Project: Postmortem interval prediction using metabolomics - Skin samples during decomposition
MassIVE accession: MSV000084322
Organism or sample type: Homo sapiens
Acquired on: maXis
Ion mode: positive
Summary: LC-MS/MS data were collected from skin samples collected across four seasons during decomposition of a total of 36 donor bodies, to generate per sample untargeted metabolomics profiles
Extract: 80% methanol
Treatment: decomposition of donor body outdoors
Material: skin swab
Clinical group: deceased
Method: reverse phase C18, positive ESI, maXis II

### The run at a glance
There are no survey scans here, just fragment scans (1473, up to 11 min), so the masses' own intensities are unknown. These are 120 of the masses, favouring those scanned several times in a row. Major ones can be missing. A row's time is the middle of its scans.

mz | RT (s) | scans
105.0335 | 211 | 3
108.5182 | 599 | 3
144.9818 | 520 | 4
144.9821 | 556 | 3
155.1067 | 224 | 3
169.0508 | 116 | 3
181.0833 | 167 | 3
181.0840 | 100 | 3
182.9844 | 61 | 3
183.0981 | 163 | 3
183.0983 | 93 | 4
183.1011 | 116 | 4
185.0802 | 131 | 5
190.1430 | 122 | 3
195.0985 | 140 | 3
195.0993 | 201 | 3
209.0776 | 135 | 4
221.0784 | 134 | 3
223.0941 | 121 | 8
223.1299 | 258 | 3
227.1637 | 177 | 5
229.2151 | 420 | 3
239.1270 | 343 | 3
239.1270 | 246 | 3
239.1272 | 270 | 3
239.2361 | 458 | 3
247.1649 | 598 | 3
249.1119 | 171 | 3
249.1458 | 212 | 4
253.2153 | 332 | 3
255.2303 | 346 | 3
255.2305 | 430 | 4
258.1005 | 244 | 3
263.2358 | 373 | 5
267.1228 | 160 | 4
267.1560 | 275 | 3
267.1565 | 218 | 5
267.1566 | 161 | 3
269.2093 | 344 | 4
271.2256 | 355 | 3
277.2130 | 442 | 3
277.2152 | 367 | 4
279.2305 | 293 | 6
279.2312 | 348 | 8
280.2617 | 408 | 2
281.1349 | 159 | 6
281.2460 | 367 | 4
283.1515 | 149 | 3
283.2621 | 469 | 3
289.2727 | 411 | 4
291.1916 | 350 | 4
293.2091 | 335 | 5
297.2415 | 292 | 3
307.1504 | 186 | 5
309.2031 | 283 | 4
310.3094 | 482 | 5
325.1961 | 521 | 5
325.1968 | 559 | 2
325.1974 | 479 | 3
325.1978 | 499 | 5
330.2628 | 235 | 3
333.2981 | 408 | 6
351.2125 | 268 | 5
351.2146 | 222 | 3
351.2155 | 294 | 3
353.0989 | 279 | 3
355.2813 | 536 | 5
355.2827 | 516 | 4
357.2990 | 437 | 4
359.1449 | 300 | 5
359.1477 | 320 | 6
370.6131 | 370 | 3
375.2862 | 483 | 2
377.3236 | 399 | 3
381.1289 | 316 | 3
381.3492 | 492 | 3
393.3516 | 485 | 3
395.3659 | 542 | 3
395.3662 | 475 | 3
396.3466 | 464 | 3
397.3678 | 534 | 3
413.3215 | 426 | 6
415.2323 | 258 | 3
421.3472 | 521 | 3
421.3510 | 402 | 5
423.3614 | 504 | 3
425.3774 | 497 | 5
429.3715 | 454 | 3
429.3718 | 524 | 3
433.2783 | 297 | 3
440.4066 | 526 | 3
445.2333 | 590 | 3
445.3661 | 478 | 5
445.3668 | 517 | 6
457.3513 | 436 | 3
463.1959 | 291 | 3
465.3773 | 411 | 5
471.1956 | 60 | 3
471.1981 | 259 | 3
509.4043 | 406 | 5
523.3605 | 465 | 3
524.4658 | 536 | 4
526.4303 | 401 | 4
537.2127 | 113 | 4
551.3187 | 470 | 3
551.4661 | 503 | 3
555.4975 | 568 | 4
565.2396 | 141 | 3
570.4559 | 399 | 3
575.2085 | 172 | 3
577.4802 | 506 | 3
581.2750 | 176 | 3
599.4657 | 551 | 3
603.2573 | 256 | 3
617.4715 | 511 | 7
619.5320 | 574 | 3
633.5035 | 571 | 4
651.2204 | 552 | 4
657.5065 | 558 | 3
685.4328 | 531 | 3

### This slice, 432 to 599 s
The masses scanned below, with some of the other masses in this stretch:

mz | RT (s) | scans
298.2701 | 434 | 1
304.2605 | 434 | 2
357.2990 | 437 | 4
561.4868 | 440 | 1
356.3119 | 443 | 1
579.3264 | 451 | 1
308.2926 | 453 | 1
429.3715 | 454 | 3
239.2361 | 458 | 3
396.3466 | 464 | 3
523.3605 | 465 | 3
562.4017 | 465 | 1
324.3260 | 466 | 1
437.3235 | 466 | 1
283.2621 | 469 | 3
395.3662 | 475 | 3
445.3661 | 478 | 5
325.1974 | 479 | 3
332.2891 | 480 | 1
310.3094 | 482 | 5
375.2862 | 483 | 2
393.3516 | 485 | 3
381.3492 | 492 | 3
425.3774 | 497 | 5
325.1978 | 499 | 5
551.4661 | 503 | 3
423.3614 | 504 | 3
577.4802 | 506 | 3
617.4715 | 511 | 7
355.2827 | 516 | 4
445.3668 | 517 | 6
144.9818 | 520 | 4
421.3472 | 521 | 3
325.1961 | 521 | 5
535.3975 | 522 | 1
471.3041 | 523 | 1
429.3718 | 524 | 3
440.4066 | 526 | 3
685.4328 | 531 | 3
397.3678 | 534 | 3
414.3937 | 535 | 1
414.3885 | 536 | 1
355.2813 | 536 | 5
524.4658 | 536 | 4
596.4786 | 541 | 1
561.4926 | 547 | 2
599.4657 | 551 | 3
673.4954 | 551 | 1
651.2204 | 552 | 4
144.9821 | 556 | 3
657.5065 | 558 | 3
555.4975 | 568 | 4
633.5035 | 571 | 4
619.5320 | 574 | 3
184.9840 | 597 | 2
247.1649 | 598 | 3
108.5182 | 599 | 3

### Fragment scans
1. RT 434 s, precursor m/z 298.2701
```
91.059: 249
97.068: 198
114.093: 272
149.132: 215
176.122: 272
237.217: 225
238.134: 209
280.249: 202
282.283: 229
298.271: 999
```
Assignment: Tentative composition C18H36NO2+. This scan alone may not settle the call. Some main peaks are unassigned, so the spectrum may be mixed.

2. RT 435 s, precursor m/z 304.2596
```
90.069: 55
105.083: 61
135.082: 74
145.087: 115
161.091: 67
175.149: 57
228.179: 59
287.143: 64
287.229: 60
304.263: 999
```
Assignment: Tentative composition C20H34NO+. This scan alone may not settle the call.

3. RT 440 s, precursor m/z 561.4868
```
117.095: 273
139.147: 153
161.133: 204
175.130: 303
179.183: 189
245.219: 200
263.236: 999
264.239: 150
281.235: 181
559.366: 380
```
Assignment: Tentative composition C36H65O4+.

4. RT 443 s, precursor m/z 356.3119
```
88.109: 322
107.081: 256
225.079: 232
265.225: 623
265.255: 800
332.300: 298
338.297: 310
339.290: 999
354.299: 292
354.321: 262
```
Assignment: The ion is C21H42NO3+. This scan alone may not settle the call.

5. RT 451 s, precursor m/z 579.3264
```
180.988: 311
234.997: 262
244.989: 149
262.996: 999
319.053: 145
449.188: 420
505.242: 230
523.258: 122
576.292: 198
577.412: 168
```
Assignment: Tentative composition C28H52O10P+. This scan alone may not settle the call.

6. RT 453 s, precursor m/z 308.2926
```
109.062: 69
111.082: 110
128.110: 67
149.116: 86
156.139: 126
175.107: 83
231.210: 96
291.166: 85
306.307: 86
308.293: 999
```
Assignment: Tentative composition C20H38NO+. This scan alone may not settle the call.

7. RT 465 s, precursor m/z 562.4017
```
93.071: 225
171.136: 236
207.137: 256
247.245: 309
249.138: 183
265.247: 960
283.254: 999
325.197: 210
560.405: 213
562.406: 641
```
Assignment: Low-mass fragments fit 93.071 C7H9+. No formula scored well. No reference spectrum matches.

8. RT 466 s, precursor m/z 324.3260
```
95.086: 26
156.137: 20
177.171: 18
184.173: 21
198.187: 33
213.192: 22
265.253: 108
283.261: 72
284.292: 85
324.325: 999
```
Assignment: Neutral losses: C3H9N to 265.253. Low-mass fragments fit 95.086 C7H11+. No formula scored well. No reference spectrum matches.

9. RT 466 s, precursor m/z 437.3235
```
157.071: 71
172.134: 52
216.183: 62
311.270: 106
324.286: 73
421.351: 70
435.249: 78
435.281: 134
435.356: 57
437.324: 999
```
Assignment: No formula scored well. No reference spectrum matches.

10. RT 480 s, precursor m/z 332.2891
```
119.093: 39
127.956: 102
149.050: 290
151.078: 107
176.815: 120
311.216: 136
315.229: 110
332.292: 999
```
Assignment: Tentative composition C20H39NNaO+. This ion alone may not settle the call.

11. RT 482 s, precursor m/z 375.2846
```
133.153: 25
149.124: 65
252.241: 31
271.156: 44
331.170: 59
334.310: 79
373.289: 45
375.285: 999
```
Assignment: The ion is C22H40NaO3+. This ion alone may not settle the call.

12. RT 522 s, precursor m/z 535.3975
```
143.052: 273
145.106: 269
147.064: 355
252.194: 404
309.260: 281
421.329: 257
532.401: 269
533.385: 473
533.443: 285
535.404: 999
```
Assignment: Tentative composition C30H56NaO6+. This ion alone may not settle the call.

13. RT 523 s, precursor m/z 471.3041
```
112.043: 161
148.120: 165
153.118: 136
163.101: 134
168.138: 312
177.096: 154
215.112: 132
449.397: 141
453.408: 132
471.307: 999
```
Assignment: No formula scored well. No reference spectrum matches.

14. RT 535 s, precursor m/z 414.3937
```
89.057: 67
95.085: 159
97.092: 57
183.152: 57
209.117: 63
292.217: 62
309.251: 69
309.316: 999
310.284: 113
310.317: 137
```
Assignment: Tentative composition C25H52NO3+.
Assigned peaks: 309.316 C21H41O+ loss of C4H11NO2; 95.085 C7H11+

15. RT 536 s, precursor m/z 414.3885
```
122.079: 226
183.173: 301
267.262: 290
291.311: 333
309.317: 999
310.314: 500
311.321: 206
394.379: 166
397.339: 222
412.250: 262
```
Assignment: Tentative composition C25H52NO3+. This scan alone may not settle the call.

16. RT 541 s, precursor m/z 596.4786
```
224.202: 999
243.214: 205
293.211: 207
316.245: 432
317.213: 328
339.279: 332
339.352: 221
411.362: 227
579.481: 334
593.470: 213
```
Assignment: No formula scored well. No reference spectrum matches.

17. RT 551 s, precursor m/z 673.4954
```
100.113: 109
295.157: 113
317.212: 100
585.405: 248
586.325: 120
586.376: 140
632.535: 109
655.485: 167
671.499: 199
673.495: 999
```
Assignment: Neutral losses: H2O to 655.485. Low-mass fragments fit 100.113 C6H14N+. No formula scored well. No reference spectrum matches.

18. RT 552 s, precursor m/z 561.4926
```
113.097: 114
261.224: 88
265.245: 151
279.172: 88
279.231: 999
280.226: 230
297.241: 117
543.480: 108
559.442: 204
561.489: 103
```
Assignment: Neutral losses: H2O to 543.480. No formula scored well. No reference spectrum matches.

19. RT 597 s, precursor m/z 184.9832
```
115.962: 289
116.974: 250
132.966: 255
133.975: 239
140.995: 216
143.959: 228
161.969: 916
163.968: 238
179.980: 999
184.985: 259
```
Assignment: Reads as inorganic or metal-containing ion.

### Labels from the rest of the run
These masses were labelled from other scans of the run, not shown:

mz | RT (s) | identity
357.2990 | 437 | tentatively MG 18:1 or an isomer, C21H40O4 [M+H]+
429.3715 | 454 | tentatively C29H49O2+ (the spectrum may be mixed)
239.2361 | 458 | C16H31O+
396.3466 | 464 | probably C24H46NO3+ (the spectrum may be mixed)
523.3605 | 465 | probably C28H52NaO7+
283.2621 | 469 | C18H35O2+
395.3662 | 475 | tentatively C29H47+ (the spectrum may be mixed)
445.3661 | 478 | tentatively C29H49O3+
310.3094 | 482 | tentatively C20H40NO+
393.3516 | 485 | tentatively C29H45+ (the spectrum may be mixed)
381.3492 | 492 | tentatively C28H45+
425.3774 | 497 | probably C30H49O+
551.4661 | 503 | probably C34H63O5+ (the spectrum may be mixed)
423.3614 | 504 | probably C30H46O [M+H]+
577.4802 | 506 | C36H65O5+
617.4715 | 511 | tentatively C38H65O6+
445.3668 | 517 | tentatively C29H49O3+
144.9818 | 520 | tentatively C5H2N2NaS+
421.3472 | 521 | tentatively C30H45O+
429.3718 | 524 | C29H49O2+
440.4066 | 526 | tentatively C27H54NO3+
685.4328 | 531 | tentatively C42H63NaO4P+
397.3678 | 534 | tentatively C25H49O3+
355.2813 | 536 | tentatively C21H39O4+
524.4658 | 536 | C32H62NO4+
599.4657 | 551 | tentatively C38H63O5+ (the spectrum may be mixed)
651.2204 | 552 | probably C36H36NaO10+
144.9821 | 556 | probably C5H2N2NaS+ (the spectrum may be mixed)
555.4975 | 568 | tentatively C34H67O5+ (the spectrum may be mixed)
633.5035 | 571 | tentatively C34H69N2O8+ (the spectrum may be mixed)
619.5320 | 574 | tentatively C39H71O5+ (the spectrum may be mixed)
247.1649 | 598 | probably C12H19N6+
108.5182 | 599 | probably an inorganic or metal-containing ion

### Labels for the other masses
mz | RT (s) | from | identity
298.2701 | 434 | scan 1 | tentatively C18H36NO2+ (the spectrum may be mixed)
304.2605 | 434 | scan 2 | tentatively C20H34NO+
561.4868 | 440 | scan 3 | tentatively C36H65O4+
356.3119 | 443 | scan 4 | probably C21H42NO3+
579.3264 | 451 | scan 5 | tentatively C28H52O10P+
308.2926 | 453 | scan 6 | tentatively C20H38NO+
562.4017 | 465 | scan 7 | not assigned
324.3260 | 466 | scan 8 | not assigned
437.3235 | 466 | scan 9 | not assigned
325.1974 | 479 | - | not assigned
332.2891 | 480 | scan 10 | tentatively C20H39NNaO+
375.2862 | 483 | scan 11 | probably C22H40NaO3+
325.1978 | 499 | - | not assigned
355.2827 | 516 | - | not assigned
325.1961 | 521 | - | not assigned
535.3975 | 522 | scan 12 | tentatively C30H56NaO6+
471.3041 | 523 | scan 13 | not assigned
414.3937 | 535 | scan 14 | tentatively C25H52NO3+
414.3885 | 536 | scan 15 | tentatively C25H52NO3+
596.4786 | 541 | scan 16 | not assigned
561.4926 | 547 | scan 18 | not assigned
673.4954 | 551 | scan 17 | not assigned
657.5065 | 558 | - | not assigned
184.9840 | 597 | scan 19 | probably an inorganic or metal-containing ion